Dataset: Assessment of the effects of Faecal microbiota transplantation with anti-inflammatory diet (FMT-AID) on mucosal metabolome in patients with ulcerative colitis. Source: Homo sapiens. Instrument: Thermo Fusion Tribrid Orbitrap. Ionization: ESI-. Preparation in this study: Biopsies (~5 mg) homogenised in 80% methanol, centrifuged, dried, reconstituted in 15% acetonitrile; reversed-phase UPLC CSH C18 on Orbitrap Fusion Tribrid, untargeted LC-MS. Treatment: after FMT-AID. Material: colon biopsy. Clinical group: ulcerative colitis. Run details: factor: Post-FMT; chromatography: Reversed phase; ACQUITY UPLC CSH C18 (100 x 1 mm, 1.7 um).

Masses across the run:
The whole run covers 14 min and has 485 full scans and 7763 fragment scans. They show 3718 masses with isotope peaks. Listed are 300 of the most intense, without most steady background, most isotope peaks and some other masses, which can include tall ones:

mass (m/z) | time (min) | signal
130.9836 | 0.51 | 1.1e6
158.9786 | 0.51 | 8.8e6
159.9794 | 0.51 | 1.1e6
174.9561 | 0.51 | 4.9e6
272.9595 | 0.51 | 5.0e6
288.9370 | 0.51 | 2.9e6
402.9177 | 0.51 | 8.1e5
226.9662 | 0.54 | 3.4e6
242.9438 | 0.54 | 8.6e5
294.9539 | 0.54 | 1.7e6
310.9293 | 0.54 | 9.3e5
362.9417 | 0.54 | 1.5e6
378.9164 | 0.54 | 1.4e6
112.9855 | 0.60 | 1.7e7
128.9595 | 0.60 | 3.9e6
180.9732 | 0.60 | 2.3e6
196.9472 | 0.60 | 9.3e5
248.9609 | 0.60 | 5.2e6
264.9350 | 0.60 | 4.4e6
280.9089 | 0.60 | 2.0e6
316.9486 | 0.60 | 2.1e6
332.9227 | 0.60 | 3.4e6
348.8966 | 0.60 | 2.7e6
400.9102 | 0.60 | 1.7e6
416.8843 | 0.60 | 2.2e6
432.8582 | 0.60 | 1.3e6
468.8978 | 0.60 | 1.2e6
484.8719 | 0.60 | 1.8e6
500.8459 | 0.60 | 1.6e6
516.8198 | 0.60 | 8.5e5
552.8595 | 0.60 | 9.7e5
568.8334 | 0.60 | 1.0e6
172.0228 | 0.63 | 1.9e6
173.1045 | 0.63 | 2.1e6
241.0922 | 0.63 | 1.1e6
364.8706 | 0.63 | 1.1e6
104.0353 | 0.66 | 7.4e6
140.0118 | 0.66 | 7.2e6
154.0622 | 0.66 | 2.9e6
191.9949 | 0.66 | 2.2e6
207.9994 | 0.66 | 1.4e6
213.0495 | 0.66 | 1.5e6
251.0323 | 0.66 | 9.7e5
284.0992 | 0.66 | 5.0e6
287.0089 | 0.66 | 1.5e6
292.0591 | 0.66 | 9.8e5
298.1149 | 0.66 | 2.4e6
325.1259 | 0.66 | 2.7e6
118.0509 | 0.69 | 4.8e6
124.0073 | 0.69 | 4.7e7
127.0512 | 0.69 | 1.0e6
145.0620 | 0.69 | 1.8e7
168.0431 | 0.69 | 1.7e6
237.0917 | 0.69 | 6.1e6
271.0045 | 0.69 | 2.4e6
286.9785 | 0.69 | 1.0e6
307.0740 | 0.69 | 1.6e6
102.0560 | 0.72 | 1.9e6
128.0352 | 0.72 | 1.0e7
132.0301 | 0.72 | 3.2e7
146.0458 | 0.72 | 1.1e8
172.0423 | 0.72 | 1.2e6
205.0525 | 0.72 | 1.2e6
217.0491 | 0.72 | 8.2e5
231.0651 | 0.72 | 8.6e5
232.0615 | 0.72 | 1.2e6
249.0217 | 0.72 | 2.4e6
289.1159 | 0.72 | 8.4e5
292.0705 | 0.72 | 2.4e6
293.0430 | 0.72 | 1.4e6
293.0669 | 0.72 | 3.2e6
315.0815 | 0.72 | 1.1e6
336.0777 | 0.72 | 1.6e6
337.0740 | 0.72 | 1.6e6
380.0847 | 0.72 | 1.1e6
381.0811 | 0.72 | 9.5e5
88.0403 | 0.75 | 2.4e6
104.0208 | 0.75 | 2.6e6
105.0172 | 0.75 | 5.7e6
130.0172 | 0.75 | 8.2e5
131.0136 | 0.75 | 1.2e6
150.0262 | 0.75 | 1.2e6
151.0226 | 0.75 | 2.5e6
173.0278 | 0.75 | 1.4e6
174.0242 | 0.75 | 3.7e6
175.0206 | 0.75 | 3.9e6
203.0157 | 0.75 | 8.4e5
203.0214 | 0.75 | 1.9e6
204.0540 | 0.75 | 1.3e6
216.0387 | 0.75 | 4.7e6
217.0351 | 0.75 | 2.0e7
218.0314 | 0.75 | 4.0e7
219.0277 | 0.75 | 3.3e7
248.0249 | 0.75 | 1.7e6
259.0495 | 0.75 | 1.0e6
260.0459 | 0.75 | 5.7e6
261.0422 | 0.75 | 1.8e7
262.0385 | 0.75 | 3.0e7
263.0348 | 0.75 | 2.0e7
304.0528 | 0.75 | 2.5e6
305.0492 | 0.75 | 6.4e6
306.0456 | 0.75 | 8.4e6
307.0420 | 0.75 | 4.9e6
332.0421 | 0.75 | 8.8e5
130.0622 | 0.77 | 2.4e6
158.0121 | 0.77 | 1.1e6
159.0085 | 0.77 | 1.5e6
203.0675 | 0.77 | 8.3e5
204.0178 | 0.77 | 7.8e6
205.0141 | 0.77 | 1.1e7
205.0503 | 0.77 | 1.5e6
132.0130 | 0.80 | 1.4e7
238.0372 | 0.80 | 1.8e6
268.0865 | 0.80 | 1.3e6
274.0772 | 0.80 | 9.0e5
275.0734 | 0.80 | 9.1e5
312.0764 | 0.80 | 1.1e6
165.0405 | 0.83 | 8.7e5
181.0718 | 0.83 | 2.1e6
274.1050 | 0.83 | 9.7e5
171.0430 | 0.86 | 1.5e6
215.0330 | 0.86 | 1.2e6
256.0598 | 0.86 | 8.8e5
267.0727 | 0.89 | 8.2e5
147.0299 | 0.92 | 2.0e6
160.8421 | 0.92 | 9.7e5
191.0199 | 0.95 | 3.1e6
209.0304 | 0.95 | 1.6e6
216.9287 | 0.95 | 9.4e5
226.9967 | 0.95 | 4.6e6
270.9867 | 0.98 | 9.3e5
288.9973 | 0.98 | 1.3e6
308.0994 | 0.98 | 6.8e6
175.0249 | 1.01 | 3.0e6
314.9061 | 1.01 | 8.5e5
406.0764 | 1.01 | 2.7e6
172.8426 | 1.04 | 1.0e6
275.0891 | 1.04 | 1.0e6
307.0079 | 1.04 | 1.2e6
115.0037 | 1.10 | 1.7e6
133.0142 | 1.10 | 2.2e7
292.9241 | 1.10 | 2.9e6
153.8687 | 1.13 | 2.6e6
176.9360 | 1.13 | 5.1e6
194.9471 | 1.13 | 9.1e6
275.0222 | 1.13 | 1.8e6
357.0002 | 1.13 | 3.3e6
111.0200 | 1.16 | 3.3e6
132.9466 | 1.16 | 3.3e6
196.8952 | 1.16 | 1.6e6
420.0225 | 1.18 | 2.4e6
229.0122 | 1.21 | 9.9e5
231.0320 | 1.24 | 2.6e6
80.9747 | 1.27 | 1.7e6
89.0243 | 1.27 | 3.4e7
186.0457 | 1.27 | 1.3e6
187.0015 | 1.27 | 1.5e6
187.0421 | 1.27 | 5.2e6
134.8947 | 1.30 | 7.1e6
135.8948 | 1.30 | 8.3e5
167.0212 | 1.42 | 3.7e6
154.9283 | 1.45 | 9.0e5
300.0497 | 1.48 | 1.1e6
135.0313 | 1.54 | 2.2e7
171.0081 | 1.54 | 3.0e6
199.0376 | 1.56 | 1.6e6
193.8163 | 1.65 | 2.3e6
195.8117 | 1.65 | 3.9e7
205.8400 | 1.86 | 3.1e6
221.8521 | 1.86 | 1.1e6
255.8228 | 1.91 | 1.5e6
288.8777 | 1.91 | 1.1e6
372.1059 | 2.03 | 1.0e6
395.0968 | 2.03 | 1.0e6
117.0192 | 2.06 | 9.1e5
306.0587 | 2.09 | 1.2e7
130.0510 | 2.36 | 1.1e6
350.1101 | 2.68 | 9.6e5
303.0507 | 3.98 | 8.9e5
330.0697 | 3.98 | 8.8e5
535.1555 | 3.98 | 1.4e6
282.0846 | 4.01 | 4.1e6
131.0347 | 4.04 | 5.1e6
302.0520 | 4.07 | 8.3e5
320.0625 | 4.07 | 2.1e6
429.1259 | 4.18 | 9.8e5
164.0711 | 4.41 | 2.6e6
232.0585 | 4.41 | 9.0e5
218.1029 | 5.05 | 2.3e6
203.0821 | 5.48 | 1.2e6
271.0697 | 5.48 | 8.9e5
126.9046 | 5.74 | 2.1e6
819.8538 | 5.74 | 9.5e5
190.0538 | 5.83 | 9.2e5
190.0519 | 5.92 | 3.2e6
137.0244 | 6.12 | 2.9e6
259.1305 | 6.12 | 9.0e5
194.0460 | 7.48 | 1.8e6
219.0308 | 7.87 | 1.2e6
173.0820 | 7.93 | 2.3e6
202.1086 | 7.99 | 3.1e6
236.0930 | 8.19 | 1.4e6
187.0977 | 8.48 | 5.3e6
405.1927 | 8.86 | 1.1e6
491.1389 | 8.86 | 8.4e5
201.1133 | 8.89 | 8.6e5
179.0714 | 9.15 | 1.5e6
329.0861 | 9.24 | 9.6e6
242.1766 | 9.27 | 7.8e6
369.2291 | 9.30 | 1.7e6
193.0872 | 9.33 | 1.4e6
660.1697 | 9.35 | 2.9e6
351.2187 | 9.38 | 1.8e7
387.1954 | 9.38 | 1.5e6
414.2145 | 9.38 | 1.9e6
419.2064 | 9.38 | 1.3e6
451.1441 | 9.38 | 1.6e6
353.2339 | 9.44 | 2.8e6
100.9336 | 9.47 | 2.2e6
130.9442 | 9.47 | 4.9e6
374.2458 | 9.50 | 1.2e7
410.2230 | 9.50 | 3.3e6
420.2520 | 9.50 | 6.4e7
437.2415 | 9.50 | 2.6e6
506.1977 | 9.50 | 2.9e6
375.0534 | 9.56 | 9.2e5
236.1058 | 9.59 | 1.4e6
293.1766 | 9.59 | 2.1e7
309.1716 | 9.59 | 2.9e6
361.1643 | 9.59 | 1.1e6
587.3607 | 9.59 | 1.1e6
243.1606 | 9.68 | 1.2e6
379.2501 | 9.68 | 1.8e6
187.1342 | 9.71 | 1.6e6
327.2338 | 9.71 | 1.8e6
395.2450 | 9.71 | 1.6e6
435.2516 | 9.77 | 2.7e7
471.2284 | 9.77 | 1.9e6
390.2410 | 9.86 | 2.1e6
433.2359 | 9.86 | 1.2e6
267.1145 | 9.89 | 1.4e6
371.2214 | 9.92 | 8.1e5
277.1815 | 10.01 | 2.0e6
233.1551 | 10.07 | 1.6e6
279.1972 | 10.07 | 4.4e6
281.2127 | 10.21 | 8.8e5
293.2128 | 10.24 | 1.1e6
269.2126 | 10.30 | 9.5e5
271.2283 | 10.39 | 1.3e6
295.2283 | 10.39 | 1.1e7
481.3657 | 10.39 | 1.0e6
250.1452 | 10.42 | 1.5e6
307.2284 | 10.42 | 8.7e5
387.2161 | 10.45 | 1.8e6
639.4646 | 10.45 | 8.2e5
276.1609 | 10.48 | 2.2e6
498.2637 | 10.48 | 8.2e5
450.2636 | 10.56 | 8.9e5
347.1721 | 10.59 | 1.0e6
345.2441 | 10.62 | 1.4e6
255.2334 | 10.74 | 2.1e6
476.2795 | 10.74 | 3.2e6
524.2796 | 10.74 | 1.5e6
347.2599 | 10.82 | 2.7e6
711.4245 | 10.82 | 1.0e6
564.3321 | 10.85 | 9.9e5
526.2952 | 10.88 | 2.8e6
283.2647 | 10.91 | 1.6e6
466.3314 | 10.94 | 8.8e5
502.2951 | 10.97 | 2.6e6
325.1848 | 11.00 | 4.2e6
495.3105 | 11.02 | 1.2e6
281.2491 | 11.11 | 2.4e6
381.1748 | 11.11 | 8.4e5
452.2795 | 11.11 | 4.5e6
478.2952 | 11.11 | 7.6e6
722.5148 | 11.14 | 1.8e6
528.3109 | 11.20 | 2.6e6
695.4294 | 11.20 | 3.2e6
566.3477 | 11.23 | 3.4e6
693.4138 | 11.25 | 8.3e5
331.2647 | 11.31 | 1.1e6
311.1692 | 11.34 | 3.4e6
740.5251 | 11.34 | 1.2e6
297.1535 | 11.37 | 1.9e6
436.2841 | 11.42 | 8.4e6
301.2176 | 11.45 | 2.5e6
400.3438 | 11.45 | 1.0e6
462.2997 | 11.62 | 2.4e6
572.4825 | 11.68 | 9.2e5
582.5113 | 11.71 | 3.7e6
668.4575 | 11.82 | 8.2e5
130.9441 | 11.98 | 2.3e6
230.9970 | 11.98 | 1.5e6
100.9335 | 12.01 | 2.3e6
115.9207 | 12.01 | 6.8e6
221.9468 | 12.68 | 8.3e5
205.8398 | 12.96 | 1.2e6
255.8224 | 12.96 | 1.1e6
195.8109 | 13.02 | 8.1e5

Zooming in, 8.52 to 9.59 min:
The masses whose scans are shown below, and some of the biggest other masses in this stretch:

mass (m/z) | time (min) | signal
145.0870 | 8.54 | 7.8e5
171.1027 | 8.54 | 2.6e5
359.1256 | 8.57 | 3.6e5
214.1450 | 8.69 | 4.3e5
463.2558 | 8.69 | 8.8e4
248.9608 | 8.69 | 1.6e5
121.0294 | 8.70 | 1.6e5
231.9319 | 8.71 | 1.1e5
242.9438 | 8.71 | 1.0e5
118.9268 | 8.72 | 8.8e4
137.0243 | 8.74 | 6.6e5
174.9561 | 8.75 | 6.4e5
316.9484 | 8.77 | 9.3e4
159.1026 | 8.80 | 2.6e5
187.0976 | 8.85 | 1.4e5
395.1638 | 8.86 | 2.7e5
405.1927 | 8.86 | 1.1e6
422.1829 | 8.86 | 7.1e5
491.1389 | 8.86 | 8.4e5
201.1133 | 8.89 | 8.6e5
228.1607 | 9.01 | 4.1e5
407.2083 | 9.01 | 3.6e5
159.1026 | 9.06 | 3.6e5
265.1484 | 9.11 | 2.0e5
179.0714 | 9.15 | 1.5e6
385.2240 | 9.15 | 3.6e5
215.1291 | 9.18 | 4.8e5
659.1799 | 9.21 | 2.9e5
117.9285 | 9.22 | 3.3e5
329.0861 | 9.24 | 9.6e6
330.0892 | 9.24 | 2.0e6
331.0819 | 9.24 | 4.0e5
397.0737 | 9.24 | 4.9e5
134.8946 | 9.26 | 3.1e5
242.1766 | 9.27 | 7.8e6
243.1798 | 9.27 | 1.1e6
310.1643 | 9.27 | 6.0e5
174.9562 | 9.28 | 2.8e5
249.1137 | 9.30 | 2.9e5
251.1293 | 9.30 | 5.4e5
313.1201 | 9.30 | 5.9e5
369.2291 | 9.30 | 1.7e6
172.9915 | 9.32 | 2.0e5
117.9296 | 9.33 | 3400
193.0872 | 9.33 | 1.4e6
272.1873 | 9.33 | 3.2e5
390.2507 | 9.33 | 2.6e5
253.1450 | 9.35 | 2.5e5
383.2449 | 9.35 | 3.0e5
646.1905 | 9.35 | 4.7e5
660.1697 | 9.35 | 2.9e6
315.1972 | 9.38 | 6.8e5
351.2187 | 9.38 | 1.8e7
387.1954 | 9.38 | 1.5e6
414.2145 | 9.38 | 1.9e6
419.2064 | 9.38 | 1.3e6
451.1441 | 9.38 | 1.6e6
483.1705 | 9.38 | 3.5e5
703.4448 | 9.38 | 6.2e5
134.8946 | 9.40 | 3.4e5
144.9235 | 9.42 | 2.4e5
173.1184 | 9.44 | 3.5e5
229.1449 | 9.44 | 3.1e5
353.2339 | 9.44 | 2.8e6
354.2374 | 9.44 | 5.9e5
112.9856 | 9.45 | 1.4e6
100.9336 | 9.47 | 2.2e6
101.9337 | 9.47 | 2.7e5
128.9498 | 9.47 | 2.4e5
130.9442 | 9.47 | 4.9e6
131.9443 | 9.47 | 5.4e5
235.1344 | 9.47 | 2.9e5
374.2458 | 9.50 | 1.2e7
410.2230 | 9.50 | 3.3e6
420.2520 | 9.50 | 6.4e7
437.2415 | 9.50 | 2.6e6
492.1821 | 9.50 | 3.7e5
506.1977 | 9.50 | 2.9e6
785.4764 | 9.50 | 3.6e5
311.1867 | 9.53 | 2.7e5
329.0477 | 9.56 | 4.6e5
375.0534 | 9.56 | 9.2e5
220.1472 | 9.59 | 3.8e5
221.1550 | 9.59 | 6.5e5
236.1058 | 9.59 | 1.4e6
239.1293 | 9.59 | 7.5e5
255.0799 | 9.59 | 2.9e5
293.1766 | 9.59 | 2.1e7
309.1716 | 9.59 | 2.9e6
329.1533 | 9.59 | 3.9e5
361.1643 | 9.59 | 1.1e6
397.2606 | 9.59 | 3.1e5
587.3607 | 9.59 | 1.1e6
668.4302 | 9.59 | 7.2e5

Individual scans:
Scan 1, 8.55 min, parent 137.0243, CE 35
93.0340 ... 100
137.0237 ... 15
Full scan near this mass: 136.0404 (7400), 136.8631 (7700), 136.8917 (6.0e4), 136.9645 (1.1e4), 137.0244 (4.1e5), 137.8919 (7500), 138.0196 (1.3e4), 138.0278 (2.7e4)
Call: Likely formula C7H6O3 ([M-H]-, ion C7H5O3-).
Annotated peaks:
137.0237: C7H5O3- (precursor)
93.0340: C6H5O-

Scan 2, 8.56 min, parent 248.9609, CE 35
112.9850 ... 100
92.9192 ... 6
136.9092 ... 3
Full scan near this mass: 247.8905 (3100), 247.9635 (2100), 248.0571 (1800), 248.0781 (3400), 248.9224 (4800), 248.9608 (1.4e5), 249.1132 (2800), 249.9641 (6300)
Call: Likely inorganic or metal-containing ion. This scan alone may not settle the call.

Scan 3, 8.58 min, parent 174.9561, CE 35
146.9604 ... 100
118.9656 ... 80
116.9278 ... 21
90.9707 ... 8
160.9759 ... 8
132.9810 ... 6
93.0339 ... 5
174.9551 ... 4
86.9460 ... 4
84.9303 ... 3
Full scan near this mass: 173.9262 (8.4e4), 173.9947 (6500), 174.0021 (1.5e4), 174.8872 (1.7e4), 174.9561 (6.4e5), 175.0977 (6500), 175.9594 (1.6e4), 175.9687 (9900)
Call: Reads as calcium adduct ion (CaC3H3O6-).

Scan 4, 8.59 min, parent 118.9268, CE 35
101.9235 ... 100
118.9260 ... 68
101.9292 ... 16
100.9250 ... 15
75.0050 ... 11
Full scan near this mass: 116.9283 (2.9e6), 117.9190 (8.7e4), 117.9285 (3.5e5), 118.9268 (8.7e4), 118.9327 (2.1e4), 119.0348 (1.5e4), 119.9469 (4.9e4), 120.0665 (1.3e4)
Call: Likely inorganic or metal-containing ion. This scan alone may not settle the call.

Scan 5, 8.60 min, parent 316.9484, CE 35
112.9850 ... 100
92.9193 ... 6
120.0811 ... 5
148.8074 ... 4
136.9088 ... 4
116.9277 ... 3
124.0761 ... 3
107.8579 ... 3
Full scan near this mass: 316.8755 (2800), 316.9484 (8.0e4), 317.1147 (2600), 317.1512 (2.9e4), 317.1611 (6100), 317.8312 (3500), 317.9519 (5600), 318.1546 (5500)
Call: Likely inorganic or metal-containing ion.

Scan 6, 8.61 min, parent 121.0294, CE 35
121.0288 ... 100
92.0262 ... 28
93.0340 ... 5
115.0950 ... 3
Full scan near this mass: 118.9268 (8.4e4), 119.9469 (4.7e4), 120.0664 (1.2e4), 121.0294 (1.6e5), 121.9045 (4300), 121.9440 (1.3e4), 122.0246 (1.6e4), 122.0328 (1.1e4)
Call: Likely formula C7H6O2 ([M-H]-, ion C7H5O2-).
Ranked candidates for C7H6O2 [M-H]-:
4-hydroxybenzaldehyde, O=Cc1ccc(O)cc1 34%
2-Hydroxybenzaldehyde, O=Cc1ccccc1O 22%
3-Hydroxybenzaldehyde, O=Cc1cccc(O)c1 11%
something else 33%
Annotated peaks:
121.0288: C7H5O2- (precursor)
93.0340: C6H5O-
92.0262: C6H4O-•

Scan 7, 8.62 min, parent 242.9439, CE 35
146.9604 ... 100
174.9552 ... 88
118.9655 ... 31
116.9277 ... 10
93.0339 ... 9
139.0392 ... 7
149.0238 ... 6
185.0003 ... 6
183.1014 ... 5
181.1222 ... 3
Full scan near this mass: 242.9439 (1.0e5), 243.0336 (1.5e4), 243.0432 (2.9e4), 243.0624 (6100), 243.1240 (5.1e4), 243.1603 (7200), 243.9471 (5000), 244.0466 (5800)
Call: Likely inorganic or metal-containing ion. This scan alone may not settle the call. The spectrum may be mixed.

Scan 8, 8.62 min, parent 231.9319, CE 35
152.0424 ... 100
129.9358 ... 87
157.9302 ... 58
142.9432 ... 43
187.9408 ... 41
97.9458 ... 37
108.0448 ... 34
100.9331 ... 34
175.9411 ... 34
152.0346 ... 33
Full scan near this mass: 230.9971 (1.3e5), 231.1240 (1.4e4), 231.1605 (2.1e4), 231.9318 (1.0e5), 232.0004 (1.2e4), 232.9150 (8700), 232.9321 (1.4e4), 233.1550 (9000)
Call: Likely inorganic or metal-containing ion.

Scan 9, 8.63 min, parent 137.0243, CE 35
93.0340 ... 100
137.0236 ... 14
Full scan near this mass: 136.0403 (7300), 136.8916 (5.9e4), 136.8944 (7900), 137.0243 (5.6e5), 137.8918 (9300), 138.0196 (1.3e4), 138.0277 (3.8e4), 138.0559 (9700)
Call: Likely formula C7H6O3 ([M-H]-, ion C7H5O3-).
Ranked candidates for C7H6O3 [M-H]-:
Salicylic acid, O=C(O)c1ccccc1O 28%
4-Hydroxybenzoic acid, O=C(O)c1ccc(O)cc1 15%
O=C(O)C1=CC(=CO)C=C1 9%
3-hydroxybenzoic acid, O=C(O)c1cccc(O)c1 9%
something else 39%
Annotated peaks:
137.0236: C7H5O3- (precursor)
93.0340: C6H5O-

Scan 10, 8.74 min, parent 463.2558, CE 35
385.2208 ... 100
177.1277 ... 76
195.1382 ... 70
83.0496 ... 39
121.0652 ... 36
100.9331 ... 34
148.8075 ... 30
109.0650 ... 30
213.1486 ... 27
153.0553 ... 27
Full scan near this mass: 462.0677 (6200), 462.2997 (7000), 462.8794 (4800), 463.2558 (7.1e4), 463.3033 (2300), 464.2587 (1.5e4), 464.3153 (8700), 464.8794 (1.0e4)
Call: Tentative composition C22H39O10-.
Annotated peaks:
385.2208: C20H33O7-
213.1486: C12H21O3-
195.1382: C12H19O2-
177.1277: C12H17O-
153.0553: C8H9O3-
121.0652: C8H9O-
109.0650: C7H9O-
83.0496: C5H7O-

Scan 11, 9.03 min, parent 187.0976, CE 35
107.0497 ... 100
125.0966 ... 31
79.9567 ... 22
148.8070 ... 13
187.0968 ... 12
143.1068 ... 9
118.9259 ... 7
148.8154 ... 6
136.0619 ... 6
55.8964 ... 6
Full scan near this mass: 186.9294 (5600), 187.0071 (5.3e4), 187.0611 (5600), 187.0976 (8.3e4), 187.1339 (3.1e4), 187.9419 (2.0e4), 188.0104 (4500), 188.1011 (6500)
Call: Composition C9H15O4-; not identified further. This scan alone may not settle the call. The spectrum may be mixed.
Annotated peaks:
187.0968: C9H15O4- (precursor)
143.1068: C8H15O2-
125.0966: C8H13O-
107.0497: C7H7O-

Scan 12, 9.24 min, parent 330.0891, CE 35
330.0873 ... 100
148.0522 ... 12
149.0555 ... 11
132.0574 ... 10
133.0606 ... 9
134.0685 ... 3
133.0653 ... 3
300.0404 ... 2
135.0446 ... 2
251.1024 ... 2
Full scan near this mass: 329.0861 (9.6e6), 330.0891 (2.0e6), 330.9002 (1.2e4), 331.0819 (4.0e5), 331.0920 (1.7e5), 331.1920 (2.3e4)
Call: Composition C18H17O4S-; not identified further. What was isolated is the M+1 isotope of that ion.

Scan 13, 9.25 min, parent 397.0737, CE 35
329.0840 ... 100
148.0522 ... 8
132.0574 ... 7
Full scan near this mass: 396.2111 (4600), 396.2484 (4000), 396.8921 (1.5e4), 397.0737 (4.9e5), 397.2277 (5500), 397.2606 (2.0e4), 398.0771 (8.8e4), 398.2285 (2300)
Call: Likely 4,4'-Sulfonylbis[2-(prop-2-en-1-yl)phenol], C=CCc1cc(S(=O)(=O)c2ccc(O)c(CC=C)c2)ccc1O (C18H18O4S, [M-H+HCOONa]-). This ion alone may not settle the call.
Annotated peaks:
329.0840: C18H17O4S-

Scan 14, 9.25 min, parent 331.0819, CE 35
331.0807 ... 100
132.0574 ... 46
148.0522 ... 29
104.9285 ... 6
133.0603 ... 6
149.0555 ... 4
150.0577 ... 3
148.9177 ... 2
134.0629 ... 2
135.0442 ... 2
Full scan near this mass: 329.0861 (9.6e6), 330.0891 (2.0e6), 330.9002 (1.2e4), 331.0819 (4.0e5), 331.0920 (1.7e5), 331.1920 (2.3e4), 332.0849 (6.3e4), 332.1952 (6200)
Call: Tentative composition C18H17O4S-. What was isolated is the M+2 isotope of that ion.

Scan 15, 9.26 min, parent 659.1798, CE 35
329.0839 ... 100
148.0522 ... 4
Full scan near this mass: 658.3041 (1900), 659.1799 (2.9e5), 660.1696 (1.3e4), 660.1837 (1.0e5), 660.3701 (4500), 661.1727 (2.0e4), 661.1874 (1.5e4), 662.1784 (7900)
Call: Appears at about the same time as scan 13, and together they fit one molecule, C18H18O4S, as [M-H+HCOONa]- there and [2M-H]- here. Likely 4,4'-Sulfonylbis[2-(prop-2-en-1-yl)phenol], C=CCc1cc(S(=O)(=O)c2ccc(O)c(CC=C)c2)ccc1O (C18H18O4S, [2M-H]-). Likely class: Benzene and substituted derivatives. This ion alone may not settle the call.
Annotated peaks:
329.0839: C18H17O4S-

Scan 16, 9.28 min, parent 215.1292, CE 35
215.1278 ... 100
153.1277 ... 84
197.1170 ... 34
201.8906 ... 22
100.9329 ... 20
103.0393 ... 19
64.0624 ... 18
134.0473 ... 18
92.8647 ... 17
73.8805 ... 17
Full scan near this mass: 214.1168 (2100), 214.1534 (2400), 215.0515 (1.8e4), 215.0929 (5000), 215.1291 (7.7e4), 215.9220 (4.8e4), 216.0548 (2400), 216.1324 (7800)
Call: [M-H]- of C11H20O4; best candidate, uncertain: Undecanedioic acid, O=C(O)CCCCCCCCCC(=O)O.
Ranked candidates for C11H20O4 [M-H]-:
Undecanedioic acid, O=C(O)CCCCCCCCCC(=O)O 56%
something else 44%
Annotated peaks:
215.1278: C11H19O4- (precursor)
197.1170: C11H17O3-
153.1277: C10H17O-
103.0393: C4H7O3-

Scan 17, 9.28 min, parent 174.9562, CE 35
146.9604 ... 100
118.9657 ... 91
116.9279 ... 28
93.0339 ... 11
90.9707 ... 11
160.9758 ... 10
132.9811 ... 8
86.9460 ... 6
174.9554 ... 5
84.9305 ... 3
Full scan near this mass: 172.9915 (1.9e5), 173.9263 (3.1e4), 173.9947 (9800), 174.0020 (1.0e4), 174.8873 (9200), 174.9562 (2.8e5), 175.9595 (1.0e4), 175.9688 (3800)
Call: Reads as calcium adduct ion (CaC3H3O6-).

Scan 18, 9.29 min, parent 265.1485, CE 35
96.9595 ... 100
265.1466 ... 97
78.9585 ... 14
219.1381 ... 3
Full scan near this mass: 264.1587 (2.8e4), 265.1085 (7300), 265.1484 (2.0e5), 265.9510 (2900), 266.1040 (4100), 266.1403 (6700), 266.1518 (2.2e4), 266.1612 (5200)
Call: [M-H]- of C12H26O4S; probably Dodecyl sulfate, CCCCCCCCCCCCOS(=O)(=O)O or a near isomer. Likely class: Organic sulfuric acids and derivatives.
Annotated peaks:
265.1466: C12H25O4S- (precursor)
96.9595: HO4S-

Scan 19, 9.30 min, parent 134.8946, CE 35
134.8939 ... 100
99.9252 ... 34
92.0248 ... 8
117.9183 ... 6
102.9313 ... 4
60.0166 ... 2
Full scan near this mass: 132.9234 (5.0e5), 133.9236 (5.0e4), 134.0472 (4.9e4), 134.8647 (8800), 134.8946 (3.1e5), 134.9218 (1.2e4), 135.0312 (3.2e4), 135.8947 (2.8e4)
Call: Likely inorganic or metal-containing ion.

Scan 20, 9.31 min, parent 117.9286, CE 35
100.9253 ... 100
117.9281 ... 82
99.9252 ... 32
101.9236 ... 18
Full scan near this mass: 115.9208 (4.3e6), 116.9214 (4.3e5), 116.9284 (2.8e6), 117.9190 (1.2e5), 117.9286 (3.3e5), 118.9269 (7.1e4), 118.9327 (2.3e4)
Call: Likely inorganic or metal-containing ion. This scan alone may not settle the call.

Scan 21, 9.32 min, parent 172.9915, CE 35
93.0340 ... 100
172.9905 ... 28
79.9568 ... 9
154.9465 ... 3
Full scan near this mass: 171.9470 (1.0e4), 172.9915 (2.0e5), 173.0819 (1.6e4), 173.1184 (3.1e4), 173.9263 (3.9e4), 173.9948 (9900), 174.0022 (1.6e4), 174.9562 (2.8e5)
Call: Tentatively Phenylsulfate, O=S(=O)(O)Oc1ccccc1 or a related isomer (C6H6O4S, [M-H]-).
Ranked candidates for C6H6O4S [M-H]-:
Phenylsulfate, O=S(=O)(O)Oc1ccccc1 45%
something else 55%
Annotated peaks:
172.9905: C6H5O4S- (precursor)
93.0340: C6H5O-

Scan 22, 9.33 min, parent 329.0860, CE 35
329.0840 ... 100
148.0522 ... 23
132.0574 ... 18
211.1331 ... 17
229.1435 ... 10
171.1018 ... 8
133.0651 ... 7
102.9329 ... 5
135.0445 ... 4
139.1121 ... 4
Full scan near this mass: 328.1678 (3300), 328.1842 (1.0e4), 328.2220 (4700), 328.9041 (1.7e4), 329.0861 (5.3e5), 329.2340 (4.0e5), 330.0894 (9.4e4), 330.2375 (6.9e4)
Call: Comes out with scan 13, and the two masses fit one molecule, C18H18O4S, as [M-H+HCOONa]- there and [M-H]- here. [M-H]- of C18H18O4S; best candidate, uncertain: 4,4'-Sulfonylbis[2-(prop-2-en-1-yl)phenol], C=CCc1cc(S(=O)(=O)c2ccc(O)c(CC=C)c2)ccc1O.
Ranked candidates for C18H18O4S [M-H]-:
4,4'-Sulfonylbis[2-(prop-2-en-1-yl)phenol], C=CCc1cc(S(=O)(=O)c2ccc(O)c(CC=C)c2)ccc1O 53%
C=CCc1cccc(S(=O)(=O)c2cccc(CC=C)c2O)c1O 5%
1-prop-2-enoxy-4-(4-prop-2-enoxyphenyl)sulfonylbenzene, C=CCOc1ccc(S(=O)(=O)c2ccc(OCC=C)cc2)cc1 3%
something else 39%
Annotated peaks:
329.0840: C18H17O4S- (precursor)
148.0522: C9H8O2-•
135.0445: C8H7O2-
133.0651: C9H9O-
132.0574: C9H8O-•

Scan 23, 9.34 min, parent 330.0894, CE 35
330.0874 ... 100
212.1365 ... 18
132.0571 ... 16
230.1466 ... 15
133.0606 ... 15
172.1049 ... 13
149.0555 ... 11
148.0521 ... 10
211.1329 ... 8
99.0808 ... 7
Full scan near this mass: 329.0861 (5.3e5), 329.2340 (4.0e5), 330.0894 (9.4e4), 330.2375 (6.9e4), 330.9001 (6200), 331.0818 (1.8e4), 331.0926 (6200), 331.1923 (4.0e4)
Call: Composition C18H17O4S-; not identified further. What was isolated is the M+1 isotope of that ion.

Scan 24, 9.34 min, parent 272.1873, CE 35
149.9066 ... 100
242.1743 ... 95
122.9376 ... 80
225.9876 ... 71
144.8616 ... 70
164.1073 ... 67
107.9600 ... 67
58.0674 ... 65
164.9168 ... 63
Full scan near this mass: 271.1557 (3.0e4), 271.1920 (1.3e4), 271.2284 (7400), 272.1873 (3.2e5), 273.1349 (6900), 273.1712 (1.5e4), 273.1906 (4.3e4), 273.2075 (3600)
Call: Composition C14H26NO4-; not identified further. This scan alone may not settle the call. Much of the strong signal is not assigned to this ion.

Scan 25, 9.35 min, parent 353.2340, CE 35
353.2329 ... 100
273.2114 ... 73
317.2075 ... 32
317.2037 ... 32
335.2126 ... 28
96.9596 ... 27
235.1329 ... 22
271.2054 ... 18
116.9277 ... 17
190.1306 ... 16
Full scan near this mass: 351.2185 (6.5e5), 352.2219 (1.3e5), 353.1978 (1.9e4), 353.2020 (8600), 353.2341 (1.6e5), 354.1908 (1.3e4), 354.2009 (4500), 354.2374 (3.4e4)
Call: Likely formula C20H34O5 ([M-H]-, ion C20H33O5-).

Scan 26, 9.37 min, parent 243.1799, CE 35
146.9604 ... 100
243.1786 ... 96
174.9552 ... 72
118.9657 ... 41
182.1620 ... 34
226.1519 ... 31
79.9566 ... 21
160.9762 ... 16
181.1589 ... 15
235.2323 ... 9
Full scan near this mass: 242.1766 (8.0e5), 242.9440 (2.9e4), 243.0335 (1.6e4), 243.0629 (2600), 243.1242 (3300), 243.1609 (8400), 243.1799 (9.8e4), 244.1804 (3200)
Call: Composition C13H24NO3-; not identified further. What was isolated is the M+1 isotope of that ion.

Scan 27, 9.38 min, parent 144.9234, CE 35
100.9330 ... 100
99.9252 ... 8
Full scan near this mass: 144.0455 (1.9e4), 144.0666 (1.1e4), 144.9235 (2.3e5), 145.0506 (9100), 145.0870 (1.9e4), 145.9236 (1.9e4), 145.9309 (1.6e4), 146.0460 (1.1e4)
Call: Likely inorganic or metal-containing ion.

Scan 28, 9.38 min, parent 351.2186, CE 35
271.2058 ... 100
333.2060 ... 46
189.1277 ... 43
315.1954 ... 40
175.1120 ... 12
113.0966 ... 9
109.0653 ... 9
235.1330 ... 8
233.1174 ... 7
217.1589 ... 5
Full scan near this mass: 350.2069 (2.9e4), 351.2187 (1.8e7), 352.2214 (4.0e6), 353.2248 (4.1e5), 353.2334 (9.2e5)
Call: Prostaglandin E2, C20H32O5, [M-H]-, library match (level 2). SMILES C(=O)(O)CCCC=CCC1C(=O)CC(O)C1C=CC(O)CCCCC The spectrum does not separate it from prostaglandin h2 (CCCCCC(O)C=CC1C2CC(OO2)C1CC=CCCCC(=O)O).
Annotated peaks:
333.2060: C20H29O4-
315.1954: C20H27O3-
271.2058: C19H27O-
235.1330: C14H19O3-
233.1174: C14H17O3-
217.1589: C15H21O-
189.1277: C13H17O-
175.1120: C12H15O-
113.0966: C7H13O-
109.0653: C7H9O-

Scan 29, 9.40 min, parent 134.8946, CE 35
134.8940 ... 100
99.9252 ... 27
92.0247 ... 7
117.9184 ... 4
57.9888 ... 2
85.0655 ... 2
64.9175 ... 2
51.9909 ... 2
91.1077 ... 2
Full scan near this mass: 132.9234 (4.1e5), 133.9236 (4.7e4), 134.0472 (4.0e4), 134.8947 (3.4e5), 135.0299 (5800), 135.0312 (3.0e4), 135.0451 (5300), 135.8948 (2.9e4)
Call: Likely inorganic or metal-containing ion.

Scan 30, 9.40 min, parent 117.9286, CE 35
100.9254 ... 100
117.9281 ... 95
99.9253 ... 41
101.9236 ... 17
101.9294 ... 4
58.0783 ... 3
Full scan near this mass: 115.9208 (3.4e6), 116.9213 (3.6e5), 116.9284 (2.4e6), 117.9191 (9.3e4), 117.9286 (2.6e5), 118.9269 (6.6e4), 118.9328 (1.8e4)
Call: Likely inorganic or metal-containing ion. This scan alone may not settle the call.

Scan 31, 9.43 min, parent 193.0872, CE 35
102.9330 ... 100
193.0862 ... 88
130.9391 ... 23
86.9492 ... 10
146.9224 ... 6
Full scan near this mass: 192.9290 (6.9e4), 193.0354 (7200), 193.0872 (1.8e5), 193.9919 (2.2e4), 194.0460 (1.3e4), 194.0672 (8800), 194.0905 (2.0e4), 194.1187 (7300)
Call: Tentative composition C11H13O3-. Much of the strong signal is not assigned to this ion.

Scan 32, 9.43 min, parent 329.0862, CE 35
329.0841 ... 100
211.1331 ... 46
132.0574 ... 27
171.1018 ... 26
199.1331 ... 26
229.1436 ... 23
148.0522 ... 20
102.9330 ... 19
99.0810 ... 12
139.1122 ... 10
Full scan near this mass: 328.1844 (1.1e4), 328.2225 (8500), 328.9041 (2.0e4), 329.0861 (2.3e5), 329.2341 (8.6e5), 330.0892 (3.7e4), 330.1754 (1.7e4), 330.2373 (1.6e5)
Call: Comes out with scan 13, and together they fit one molecule, C18H18O4S, as [M-H+HCOONa]- there and [M-H]- here. That would make the ion C18H17O4S-.

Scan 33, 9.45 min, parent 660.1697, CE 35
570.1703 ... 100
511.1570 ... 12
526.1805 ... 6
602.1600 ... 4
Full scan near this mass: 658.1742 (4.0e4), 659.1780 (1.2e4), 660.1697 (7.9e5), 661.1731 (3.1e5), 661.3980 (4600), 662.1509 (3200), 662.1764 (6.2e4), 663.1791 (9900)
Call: Candidate ion formulas, none certain: C27H35NO16P-, score 0.22.

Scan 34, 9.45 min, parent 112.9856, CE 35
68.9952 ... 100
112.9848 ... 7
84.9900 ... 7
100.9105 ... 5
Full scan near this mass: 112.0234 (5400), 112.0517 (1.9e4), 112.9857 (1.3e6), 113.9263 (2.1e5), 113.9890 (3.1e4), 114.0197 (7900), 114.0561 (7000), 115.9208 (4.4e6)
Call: [M-H]- of C2HF3O2; best candidate, uncertain: Trifluoroacetic acid, O=C(O)C(F)(F)F.
Ranked candidates for C2HF3O2 [M-H]-:
Trifluoroacetic acid, O=C(O)C(F)(F)F 51%
2,2-difluoro-2-hydroxyacetyl fluoride, O=C(F)C(O)(F)F 14%
difluoromethyl carbonofluoridate, O=C(F)OC(F)F 5%
something else 30%
Annotated peaks:
112.9848: C2F3O2- (precursor)
84.9900: CF3O-
68.9952: CF3-

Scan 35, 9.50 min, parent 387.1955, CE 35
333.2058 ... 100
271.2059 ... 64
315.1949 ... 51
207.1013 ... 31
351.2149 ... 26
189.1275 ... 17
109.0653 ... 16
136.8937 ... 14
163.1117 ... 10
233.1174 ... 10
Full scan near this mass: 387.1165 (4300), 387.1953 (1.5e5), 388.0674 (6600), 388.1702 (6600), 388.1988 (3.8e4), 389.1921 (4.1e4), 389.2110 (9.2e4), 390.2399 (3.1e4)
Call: Comes out with scan 28, and the two masses fit one molecule, C20H32O5, as [M-H]- there and [M+Cl]- here. [M+Cl]- of C20H32O5; probably Prostaglandin E2, CCCCCC(O)C=CC1C(O)CC(=O)C1CC=CCCCC(=O)O or a near isomer.
Ranked candidates for C20H32O5 [M+Cl]-:
Prostaglandin E2, CCCCCC(O)C=CC1C(O)CC(=O)C1CC=CCCCC(=O)O 44%
Prostaglandin H2, CCCCCC(O)C=CC1C2CC(OO2)C1CC=CCCCC(=O)O 5%
something else 51%
Annotated peaks:
351.2149: C20H31O5-
333.2058: C20H29O4-
315.1949: C20H27O3-
271.2059: C19H27O-
207.1013: C12H15O3-
189.1275: C13H17O-
163.1117: C11H15O-
109.0653: C7H9O-

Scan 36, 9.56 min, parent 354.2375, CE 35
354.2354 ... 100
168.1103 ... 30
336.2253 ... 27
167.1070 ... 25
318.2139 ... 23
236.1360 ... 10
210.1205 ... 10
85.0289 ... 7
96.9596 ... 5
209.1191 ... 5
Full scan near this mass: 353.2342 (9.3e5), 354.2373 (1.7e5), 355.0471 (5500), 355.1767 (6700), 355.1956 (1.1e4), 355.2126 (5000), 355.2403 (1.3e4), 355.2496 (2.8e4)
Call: Composition C20H33O5-; not identified further. What was isolated is the M+1 isotope of that ion.

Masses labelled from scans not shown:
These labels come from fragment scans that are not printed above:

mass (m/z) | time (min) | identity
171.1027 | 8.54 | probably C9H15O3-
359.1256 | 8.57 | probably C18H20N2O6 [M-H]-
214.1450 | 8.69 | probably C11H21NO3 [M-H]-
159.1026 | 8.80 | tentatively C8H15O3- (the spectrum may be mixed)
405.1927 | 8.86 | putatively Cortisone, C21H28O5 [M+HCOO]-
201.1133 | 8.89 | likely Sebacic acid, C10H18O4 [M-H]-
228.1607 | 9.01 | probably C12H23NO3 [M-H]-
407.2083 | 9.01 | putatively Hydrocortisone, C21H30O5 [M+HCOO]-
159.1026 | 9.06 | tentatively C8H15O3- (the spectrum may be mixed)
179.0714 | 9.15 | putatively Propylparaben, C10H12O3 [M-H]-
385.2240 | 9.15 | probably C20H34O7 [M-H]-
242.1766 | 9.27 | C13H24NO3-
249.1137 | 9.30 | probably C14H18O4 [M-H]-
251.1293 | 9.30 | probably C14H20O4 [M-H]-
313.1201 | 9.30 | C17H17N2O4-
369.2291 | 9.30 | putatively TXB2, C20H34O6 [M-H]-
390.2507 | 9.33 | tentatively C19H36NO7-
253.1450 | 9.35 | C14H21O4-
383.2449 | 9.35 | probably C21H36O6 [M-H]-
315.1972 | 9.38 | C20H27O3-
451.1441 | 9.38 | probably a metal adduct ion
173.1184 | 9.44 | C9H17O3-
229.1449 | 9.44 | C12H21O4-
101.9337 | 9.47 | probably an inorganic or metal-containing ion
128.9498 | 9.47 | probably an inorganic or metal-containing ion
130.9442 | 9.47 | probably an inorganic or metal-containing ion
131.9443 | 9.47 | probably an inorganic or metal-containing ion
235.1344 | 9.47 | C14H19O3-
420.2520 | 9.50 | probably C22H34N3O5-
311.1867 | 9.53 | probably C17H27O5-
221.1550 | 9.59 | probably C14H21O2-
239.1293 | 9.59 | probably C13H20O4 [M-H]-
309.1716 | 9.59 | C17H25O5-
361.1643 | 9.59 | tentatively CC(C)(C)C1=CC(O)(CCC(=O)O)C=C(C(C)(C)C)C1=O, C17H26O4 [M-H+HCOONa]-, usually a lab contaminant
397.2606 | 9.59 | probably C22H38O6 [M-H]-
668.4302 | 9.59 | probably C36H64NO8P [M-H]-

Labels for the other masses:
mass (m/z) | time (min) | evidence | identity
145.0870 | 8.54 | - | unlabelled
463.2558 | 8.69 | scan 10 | tentatively C22H39O10-
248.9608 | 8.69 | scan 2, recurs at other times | probably an inorganic or metal-containing ion (perhaps background, or a peak's tail)
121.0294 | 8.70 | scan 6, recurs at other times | probably C7H6O2 [M-H]- (perhaps background, or a peak's tail)
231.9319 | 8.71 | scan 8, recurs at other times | probably an inorganic or metal-containing ion (perhaps background, or a peak's tail)
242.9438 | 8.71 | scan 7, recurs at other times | probably an inorganic or metal-containing ion (perhaps background, or a peak's tail)
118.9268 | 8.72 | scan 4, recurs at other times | probably an inorganic or metal-containing ion (perhaps background, or a peak's tail)
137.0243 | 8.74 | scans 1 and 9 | probably C7H6O3 [M-H]-
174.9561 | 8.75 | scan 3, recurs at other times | probably a calcium adduct ion (perhaps background, or a peak's tail)
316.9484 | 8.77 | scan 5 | probably an inorganic or metal-containing ion
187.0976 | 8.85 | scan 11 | probably C9H15O4- (the spectrum may be mixed)
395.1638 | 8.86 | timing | probably [M+Cl]- of the molecule that gives 405.1927 (putatively Cortisone)
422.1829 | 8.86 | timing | probably [M+NO3]- of the molecule that gives 405.1927 (putatively Cortisone)
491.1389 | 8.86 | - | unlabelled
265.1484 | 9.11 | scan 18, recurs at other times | likely Dodecyl sulfate or an isomer, C12H26O4S [M-H]-, usually a lab contaminant (perhaps background, or a peak's tail)
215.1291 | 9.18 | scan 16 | tentatively Undecanedioic acid, C11H20O4 [M-H]-
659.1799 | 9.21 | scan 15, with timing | probably [2M-H]- of the molecule that gives 397.0737 (likely 4,4'-Sulfonylbis[2-(prop-2-en-1-yl)phenol]), usually a lab contaminant
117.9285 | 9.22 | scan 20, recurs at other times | probably an inorganic or metal-containing ion (perhaps background, or a peak's tail)
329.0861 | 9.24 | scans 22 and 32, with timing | probably [M-H]- of the molecule that gives 397.0737 (likely 4,4'-Sulfonylbis[2-(prop-2-en-1-yl)phenol]), usually a lab contaminant
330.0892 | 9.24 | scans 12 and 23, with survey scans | probably an isotope peak of 329.0861
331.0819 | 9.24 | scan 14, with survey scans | probably an isotope peak of 329.0861
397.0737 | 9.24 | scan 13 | likely 4,4'-Sulfonylbis[2-(prop-2-en-1-yl)phenol], C18H18O4S [M-H+HCOONa]-, usually a lab contaminant
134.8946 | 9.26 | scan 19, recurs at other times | probably an inorganic or metal-containing ion (perhaps background, or a peak's tail)
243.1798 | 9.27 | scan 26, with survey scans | probably an isotope peak of 242.1766
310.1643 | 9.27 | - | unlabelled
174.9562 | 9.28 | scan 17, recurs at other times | probably a calcium adduct ion (perhaps background, or a peak's tail)
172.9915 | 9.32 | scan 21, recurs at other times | tentatively Phenylsulfate or an isomer, C6H6O4S [M-H]- (perhaps background, or a peak's tail)
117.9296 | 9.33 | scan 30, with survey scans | probably an isotope peak of 115.9344
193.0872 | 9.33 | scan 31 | tentatively C11H13O3- (the spectrum may be mixed)
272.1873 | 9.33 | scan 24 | probably C14H26NO4- (the spectrum may be mixed)
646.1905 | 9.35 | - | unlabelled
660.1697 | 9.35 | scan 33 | unlabelled
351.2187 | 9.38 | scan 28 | putatively Prostaglandin E2 or an isomer, C20H32O5 [M-H]-
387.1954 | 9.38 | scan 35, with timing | probably [M+Cl]- of the molecule that gives 351.2187 (putatively Prostaglandin E2 or an isomer)
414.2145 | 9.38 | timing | probably [M+NO3]- of the molecule that gives 351.2187 (putatively Prostaglandin E2 or an isomer)
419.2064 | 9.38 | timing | probably [M-H+HCOONa]- of the molecule that gives 351.2187 (putatively Prostaglandin E2 or an isomer)
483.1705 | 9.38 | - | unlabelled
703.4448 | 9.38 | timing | probably [2M-H]- of the molecule that gives 351.2187 (putatively Prostaglandin E2 or an isomer)
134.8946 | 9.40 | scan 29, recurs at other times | probably an inorganic or metal-containing ion (perhaps background, or a peak's tail)
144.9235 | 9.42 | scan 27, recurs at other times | probably an inorganic or metal-containing ion (perhaps background, or a peak's tail)
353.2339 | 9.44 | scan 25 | probably C20H34O5 [M-H]-
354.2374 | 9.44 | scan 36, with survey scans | probably an isotope peak of 353.2339
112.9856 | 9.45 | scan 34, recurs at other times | tentatively Trifluoroacetic acid, C2HF3O2 [M-H]-, usually a lab contaminant (perhaps background, or a peak's tail)
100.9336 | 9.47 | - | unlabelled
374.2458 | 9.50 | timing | probably [M-H]- of the molecule that gives 420.2520 (C21H33N3O3)
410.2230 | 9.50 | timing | probably [M+Cl]- of the molecule that gives 420.2520 (C21H33N3O3)
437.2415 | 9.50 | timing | probably [M+NO3]- of the molecule that gives 420.2520 (C21H33N3O3)
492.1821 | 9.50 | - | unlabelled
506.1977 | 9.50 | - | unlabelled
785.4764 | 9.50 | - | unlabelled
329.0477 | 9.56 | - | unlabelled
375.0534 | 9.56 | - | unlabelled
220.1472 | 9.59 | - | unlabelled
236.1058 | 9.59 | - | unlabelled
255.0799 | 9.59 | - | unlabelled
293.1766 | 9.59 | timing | probably [M-H]- of the molecule that gives 361.1643 (tentatively CC(C)(C)C1=CC(O)(CCC(=O)O)C=C(C(C)(C)C)C1=O), usually a lab contaminant
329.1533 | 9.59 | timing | probably [M+Cl]- of the molecule that gives 361.1643 (tentatively CC(C)(C)C1=CC(O)(CCC(=O)O)C=C(C(C)(C)C)C1=O), usually a lab contaminant
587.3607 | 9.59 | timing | probably [2M-H]- of the molecule that gives 361.1643 (tentatively CC(C)(C)C1=CC(O)(CCC(=O)O)C=C(C(C)(C)C)C1=O), usually a lab contaminant

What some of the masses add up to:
- At 8.86 min, 3 masses probably come from one molecule, putatively Cortisone (C21H28O5): 405.1927 [M+HCOO]-, 395.1638 [M+Cl]- and 422.1829 [M+NO3]-.
- At 9.24 min, 3 masses probably come from one molecule, likely 4,4'-Sulfonylbis[2-(prop-2-en-1-yl)phenol] (C18H18O4S), usually a lab contaminant: 397.0737 [M-H+HCOONa]-, 329.0861 [M-H]- and 659.1799 [2M-H]-.
- At 9.38 min, 5 masses probably come from one molecule, putatively Prostaglandin E2 or an isomer (C20H32O5): 351.2187 [M-H]-, 387.1954 [M+Cl]-, 414.2145 [M+NO3]-, 419.2064 [M-H+HCOONa]- and 703.4448 [2M-H]-.
- At 9.50 min, 4 masses probably come from one molecule, C21H33N3O3: 420.2520 [M+HCOO]-, 374.2458 [M-H]-, 410.2230 [M+Cl]- and 437.2415 [M+NO3]-.
- At 9.59 min, 4 masses probably come from one molecule, tentatively CC(C)(C)C1=CC(O)(CCC(=O)O)C=C(C(C)(C)C)C1=O (C17H26O4), usually a lab contaminant: 361.1643 [M-H+HCOONa]-, 293.1766 [M-H]-, 329.1533 [M+Cl]- and 587.3607 [2M-H]-.